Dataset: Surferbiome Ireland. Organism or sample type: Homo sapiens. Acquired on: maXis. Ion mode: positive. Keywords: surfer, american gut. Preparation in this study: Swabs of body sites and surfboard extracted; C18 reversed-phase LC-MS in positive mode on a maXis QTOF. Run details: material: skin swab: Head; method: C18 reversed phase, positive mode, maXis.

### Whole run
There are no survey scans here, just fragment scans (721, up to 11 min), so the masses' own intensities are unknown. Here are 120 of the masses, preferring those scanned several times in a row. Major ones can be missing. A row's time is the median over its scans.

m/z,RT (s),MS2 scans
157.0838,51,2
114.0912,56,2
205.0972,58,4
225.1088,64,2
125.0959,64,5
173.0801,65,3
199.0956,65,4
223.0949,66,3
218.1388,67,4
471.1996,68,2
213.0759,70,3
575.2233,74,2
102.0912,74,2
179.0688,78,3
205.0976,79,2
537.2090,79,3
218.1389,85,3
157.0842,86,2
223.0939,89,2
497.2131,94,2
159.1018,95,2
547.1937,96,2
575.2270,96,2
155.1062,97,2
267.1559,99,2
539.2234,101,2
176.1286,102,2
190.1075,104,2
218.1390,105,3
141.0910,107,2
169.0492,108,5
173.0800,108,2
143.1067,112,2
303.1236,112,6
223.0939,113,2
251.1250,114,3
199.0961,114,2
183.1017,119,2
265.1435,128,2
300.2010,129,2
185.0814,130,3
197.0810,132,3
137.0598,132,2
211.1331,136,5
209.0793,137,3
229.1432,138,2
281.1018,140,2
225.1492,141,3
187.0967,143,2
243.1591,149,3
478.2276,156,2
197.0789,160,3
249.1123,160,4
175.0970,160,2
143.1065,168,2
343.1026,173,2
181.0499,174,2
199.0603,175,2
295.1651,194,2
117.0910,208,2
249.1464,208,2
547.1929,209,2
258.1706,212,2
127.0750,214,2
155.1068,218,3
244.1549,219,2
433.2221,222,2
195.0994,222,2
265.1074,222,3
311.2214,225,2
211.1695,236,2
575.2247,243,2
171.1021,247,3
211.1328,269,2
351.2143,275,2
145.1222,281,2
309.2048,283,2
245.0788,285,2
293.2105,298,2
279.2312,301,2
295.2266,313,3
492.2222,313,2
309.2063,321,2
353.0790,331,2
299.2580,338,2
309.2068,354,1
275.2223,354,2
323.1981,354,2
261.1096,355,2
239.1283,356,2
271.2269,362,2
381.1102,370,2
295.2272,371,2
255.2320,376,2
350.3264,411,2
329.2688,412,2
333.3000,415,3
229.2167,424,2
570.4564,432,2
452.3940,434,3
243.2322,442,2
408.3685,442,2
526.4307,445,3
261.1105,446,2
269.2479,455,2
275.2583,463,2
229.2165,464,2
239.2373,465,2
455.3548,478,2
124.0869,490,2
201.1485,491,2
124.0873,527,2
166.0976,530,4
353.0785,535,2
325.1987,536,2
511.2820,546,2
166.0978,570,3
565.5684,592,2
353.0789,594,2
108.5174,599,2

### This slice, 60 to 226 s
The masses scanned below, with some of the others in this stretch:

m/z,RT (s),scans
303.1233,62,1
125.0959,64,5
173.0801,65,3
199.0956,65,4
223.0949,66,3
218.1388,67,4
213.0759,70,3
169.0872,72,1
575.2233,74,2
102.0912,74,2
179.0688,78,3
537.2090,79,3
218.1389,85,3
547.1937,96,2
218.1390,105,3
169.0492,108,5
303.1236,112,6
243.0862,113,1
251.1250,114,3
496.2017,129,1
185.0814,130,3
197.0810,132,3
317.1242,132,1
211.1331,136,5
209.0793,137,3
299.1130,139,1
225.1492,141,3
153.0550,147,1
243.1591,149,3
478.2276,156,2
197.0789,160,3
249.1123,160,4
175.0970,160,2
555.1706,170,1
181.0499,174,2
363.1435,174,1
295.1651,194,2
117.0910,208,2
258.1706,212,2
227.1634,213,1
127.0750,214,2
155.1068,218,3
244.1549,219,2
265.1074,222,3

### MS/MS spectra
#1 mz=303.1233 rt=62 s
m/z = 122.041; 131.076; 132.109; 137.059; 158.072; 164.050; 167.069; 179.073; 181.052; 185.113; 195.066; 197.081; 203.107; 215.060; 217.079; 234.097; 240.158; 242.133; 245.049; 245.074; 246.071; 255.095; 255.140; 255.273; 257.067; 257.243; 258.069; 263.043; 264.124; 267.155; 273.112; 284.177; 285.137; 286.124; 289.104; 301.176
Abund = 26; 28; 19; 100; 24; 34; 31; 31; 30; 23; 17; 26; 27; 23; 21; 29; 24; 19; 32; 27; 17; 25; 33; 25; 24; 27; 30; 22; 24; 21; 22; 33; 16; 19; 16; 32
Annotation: Ion formula probably C17H19O5+. Some main peaks are unassigned, so the spectrum may be mixed.

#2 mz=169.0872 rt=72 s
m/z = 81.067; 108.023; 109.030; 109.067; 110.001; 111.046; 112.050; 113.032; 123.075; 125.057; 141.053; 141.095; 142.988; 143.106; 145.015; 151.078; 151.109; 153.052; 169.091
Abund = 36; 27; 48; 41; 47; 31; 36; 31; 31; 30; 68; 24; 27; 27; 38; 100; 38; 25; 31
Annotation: Ion formula C9H13O3+; adduct and structure open. This scan alone may not settle the call. Some main peaks are unassigned, so the spectrum may be mixed.

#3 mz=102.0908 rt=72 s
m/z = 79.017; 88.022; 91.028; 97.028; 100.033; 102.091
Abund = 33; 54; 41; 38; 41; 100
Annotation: Ion formula C5H12NO+; adduct and structure open. This scan alone may not settle the call. Some main peaks are unassigned, so the spectrum may be mixed.

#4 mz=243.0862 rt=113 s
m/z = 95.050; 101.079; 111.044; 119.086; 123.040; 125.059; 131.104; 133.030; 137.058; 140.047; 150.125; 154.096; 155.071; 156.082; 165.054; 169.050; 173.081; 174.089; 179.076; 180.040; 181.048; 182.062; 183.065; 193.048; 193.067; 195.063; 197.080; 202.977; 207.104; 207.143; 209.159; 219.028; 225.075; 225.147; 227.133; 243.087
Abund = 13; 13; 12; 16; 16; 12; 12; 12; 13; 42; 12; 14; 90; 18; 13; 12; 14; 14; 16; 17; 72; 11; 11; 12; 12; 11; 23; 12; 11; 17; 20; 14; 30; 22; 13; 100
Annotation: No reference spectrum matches. No formula scored well. Neutral losses: H2O to 225.075, CH2O2 to 197.080, C2H4O2 to 183.065, C5H8O4 to 111.044. Fragments with one fitting formula: 155.071 C8H11O3+, 95.050 C6H7O+.

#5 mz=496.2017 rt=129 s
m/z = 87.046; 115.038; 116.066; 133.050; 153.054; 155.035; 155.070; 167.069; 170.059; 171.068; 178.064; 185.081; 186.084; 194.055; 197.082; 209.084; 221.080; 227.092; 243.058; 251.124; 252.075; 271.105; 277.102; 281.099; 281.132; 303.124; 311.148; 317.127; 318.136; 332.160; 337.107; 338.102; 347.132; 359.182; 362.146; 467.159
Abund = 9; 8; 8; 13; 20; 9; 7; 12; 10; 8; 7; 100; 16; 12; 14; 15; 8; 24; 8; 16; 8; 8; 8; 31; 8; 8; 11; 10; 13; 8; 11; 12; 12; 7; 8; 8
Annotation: Likely formula C20H30O13 ([M+NH4]+, ion C20H34NO13+). (p = 0.85).
Assigned peaks: 115.038: C5H7O3+ | 133.050: C5H9O4+ | 153.054: C8H9O3+ | 155.070: C8H11O3+ | 178.064: C13H8N+ | 185.081: C9H13O4+ | 197.082: C10H13O4+ | 209.084: C14H11NO+• | 221.080: C12H13O4+ | 227.092: C11H15O5+ | 303.124: C17H19O5+ | 311.148: C16H23O6+ | 318.136: C17H20NO5+ | 347.132: C15H23O9+ | 362.146: C15H24NO9+
Chance of each structure for C20H30O13 [M+NH4]+: 0.08 COc1cc(OC2OC(COC3OCC(O)C(O)C3O)C(O)C(O)C2O)cc(OC)c1OC | 0.05 COc1cc(OC2OC(COC3OC(CO)C(O)C3O)C(O)C(O)C2O)cc(OC)c1OC | 0.04 Kelampayoside A, COc1cc(OC2OC(COC3OCC(O)(CO)C3O)C(O)C(O)C2O)cc(OC)c1OC | 0.83 not listed

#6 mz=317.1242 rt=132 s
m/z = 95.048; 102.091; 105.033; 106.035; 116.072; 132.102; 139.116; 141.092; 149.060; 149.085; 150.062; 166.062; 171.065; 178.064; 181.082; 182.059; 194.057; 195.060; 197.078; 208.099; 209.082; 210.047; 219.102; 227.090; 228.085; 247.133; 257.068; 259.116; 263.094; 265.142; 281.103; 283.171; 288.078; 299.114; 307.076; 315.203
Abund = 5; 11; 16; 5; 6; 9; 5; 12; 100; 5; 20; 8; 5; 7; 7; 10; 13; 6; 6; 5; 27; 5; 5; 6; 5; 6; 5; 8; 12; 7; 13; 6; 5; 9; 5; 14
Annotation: Likely formula C14H20O8 ([M+H]+, ion C14H21O8+). This scan alone may not settle the call. (p = 0.77).
Assigned peaks: 95.048: C6H7O+ | 105.033: C7H5O+ | 141.092: C8H13O2+ | 149.060: C9H9O2+ | 171.065: C8H11O4+ | 194.057: C10H10O4+• | 209.082: C11H13O4+ | 219.102: C13H15O3+ | 281.103: C14H17O6+ loss of 2 H2O | 299.114: C14H19O7+ loss of H2O

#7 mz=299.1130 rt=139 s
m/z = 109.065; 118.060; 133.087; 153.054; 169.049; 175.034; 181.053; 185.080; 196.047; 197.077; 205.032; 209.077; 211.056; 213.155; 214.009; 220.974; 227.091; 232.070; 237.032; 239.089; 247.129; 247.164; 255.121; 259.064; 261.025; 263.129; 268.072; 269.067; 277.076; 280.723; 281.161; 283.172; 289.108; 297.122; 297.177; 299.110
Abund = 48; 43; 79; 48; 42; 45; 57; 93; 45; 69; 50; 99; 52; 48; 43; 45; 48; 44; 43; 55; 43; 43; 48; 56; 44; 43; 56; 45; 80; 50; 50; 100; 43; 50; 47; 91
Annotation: Ion formula probably C14H19O7+. May be an in-source fragment. Some main peaks are unassigned, so the spectrum may be mixed.

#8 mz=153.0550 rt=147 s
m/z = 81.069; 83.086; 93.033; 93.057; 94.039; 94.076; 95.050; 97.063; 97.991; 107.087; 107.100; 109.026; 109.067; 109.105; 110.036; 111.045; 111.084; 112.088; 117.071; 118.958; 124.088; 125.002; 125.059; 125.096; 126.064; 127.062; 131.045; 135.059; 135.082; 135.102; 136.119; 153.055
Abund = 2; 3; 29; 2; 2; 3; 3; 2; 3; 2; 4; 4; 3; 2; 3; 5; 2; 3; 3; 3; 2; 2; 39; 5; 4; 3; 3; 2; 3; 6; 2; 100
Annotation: Likely formula C8H8O3 ([M+H]+, ion C8H9O3+). (p = 0.89).
Assigned peaks: 81.069: C6H9+ loss of C2O3 | 93.033: C6H5O+ loss of C2H4O2 | 125.059: C7H9O2+ loss of CO | 153.055: precursor
Chance of each structure for C8H8O3 [M+H]+: 0.06 Vanillin, COc1cc(C=O)ccc1O | 0.05 5-ethylcyclohex-5-ene-1,2,4-trione, CCC1=CC(=O)C(=O)CC1=O | 0.05 2-oxo-8-oxabicyclo[3.2.1]oct-3-ene-6-carbaldehyde, O=CC1CC2OC1C=CC2=O | 0.84 not listed

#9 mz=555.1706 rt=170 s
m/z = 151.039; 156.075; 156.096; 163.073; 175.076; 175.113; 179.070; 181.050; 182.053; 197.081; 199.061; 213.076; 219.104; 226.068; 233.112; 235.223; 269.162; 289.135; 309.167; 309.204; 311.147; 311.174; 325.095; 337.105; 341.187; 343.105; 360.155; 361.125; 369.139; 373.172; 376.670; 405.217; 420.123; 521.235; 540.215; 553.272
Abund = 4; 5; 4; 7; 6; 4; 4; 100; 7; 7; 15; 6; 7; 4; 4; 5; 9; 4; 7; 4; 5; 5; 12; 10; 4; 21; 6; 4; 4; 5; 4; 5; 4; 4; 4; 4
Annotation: Ion formula probably C25H31O14+. (p = 0.57).
Assigned peaks: 175.076: C11H11O2+ | 175.113: C12H15O+ | 179.070: C10H11O3+ | 181.050: C9H9O4+ | 197.081: C10H13O4+ | 199.061: C9H11O5+ | 213.076: C10H13O5+ | 311.147: C16H23O6+ | 369.139: C14H25O11+

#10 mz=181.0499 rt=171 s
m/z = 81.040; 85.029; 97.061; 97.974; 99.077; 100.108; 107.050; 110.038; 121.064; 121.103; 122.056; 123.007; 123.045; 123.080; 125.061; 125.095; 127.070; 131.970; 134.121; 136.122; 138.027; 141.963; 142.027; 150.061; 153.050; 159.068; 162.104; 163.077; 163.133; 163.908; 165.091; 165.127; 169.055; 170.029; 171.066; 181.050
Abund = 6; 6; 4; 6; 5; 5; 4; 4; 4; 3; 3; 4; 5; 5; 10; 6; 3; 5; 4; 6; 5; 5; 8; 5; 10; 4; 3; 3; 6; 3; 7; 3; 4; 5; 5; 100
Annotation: Ion formula probably C9H9O4+.

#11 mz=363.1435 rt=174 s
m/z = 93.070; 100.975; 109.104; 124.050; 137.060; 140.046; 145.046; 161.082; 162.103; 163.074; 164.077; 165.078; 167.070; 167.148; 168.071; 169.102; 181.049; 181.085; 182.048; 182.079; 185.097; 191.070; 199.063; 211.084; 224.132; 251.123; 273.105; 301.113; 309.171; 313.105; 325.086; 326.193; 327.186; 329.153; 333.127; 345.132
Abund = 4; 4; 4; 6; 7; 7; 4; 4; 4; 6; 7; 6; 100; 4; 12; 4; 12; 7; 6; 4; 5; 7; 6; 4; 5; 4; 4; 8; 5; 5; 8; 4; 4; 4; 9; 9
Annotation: Likely formula C19H22O7 ([M+H]+, ion C19H23O7+). (p = 0.72).
Assigned peaks: 137.060: C8H9O2+ | 167.070: C9H11O3+ | 169.102: C13H13+ | 181.049: C9H9O4+ | 185.097: C13H13O+ | 191.070: C11H11O3+ | 313.105: C18H17O5+ | 345.132: C19H21O6+ loss of H2O

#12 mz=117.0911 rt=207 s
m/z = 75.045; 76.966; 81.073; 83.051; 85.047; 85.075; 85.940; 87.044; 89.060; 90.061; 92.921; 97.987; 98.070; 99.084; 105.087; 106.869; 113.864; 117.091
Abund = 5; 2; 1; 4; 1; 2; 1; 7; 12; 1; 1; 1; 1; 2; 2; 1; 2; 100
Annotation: Likely formula C6H12O2 ([M+H]+, ion C6H13O2+). This scan alone may not settle the call. (p = 0.89).
Assigned peaks: 75.045: C3H7O2+ loss of C3H6 | 87.044: C4H7O2+ loss of C2H6 | 89.060: C4H9O2+ loss of C2H4 | 117.091: precursor
Chance of each structure for C6H12O2 [M+H]+: 0.14 2-Methylvaleric Acid, CCCC(C)C(=O)O | 0.12 2-ethylbutyric acid, CCC(CC)C(=O)O | 0.10 hexanoate, CCCCCC(=O)O | 0.09 2,2-dimethylbutyric acid, CCC(C)(C)C(=O)O | 0.08 Butyl acetate, CCCCOC(C)=O | 0.47 not listed

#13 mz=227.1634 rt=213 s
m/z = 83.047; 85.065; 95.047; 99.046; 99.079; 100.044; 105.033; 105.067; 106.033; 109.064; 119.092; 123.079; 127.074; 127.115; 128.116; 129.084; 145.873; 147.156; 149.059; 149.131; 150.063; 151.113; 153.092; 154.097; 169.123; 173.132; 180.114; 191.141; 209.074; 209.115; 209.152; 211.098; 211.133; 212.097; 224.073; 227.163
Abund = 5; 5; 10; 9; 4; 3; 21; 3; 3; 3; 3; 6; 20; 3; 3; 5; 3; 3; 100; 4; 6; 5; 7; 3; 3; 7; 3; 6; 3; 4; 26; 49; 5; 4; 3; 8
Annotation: Ion formula probably C13H23O3+. This scan alone may not settle the call. Some main peaks are unassigned, so the spectrum may be mixed.

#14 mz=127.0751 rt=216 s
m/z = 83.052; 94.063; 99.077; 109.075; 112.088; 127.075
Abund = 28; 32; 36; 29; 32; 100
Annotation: Ion formula C7H11O2+; adduct and structure open. This scan alone may not settle the call.

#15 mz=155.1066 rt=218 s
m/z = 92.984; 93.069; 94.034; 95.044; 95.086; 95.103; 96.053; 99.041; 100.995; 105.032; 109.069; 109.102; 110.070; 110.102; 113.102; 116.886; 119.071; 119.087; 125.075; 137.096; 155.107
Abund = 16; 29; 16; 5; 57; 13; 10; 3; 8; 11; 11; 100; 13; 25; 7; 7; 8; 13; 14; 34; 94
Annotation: Likely formula C9H14O2 ([M+H]+, ion C9H15O2+). This scan alone may not settle the call. (p = 0.89).
Assigned peaks: 93.069: C7H9+ loss of C2H6O2 | 95.086: C7H11+ loss of C2H4O2 | 109.102: C8H13+ loss of CH2O2 | 137.096: C9H13O+ loss of H2O | 155.107: precursor

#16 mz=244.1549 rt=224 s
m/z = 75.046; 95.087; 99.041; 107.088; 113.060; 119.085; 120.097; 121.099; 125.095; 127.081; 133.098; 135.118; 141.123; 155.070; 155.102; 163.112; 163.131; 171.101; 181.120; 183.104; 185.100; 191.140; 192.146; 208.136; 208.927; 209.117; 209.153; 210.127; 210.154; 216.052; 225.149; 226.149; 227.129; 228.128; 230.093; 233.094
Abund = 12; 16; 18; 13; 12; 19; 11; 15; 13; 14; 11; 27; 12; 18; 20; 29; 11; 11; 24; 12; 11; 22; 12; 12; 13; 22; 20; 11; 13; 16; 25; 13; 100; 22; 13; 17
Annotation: Ion formula C12H22NO4+; adduct and structure open. Some main peaks are unassigned, so the spectrum may be mixed.

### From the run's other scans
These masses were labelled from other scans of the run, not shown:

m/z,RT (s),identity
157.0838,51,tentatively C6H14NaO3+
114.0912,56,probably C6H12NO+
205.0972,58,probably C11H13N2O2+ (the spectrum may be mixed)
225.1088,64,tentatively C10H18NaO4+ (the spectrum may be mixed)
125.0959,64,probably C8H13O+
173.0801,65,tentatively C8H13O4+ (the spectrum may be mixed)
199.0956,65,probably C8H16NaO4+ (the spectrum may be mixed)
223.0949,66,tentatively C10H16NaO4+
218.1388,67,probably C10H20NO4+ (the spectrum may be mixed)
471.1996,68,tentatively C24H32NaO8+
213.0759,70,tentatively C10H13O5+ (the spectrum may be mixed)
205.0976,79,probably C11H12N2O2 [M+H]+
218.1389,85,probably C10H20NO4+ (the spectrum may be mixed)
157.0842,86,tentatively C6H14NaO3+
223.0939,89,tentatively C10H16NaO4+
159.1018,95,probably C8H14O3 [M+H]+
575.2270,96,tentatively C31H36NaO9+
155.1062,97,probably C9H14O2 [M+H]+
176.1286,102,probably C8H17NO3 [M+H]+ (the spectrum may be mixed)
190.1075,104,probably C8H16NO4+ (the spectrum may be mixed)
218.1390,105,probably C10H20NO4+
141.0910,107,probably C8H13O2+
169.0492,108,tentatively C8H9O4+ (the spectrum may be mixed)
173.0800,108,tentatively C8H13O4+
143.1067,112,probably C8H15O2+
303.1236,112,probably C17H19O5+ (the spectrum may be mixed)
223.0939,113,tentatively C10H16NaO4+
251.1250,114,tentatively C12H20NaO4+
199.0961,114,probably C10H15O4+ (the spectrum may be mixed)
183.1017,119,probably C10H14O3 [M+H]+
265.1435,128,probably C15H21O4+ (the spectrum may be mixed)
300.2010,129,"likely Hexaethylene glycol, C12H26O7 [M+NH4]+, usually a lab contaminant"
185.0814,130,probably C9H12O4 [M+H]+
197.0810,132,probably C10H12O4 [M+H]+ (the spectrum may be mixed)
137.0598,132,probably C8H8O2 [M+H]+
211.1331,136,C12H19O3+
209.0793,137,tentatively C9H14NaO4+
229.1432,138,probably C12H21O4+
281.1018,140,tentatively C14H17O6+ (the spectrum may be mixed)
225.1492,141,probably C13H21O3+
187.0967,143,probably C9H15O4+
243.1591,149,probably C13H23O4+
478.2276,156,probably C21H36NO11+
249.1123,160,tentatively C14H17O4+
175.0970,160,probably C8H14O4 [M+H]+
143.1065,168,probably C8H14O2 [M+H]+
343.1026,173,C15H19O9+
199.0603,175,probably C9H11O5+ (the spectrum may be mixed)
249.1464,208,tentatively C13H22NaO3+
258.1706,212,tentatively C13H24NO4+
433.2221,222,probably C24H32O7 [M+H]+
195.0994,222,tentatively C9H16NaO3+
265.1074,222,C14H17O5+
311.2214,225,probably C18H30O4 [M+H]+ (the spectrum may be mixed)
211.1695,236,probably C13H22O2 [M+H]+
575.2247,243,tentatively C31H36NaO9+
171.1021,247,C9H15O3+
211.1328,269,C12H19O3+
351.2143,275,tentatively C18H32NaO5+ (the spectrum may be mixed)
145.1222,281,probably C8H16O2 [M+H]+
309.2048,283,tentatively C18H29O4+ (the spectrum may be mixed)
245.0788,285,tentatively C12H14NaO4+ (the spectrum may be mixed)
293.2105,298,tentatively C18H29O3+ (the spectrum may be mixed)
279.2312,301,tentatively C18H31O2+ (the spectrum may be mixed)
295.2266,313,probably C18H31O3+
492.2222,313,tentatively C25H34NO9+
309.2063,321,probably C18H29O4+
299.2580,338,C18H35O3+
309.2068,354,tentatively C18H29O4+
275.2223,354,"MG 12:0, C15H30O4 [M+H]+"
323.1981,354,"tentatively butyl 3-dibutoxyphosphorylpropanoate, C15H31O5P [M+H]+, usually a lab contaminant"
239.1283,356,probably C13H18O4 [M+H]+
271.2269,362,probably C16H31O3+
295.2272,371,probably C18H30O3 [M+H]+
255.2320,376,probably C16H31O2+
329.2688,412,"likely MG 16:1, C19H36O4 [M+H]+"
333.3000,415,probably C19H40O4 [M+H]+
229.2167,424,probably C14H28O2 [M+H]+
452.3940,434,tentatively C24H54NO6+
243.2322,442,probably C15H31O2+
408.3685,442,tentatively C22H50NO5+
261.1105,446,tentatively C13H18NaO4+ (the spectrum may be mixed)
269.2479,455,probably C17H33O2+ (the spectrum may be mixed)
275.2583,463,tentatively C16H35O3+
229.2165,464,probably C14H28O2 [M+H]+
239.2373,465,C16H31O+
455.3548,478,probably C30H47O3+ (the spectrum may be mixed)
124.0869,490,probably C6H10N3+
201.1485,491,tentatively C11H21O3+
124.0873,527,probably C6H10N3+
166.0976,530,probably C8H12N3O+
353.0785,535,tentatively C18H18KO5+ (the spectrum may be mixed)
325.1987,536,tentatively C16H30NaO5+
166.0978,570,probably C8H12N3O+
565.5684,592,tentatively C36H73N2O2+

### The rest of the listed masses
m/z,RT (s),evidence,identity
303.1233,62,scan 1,tentatively C17H19O5+ (the spectrum may be mixed)
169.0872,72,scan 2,probably C9H13O3+ (the spectrum may be mixed)
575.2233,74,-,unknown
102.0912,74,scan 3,probably C5H12NO+ (the spectrum may be mixed)
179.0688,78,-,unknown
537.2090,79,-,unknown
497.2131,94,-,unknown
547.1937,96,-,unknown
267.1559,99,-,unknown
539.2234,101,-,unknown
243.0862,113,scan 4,unknown
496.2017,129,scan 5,probably C20H30O13 [M+NH4]+
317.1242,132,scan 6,probably C14H20O8 [M+H]+
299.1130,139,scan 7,tentatively C14H19O7+ (the spectrum may be mixed)
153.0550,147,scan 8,probably C8H8O3 [M+H]+
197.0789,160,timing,probably [M+Na]+ of the molecule that gives 175.0970 (C8H14O4)
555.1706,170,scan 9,tentatively C25H31O14+
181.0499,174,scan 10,tentatively C9H9O4+
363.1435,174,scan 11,probably C19H22O7 [M+H]+
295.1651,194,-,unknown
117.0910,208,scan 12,probably C6H12O2 [M+H]+
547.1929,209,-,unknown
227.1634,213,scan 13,tentatively C13H23O3+ (the spectrum may be mixed)
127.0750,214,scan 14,probably C7H11O2+
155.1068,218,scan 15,probably C9H14O2 [M+H]+
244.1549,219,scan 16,probably C12H22NO4+ (the spectrum may be mixed)
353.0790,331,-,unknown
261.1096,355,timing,probably [M+Na]+ of the molecule that gives 239.1283 (C13H18O4)
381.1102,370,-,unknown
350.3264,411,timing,probably [M+NH4]+ of the molecule that gives 333.3000 (C19H40O4)
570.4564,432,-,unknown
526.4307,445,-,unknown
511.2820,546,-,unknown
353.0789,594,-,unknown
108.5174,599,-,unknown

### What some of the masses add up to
- At 160 s, 2 masses probably come from one molecule, C8H14O4: 175.0970 [M+H]+ and 197.0789 [M+Na]+.
- At 356 s, 2 masses probably come from one molecule, C13H18O4: 239.1283 [M+H]+ and 261.1096 [M+Na]+.
- At 415 s, 2 masses probably come from one molecule, C19H40O4: 333.3000 [M+H]+ and 350.3264 [M+NH4]+.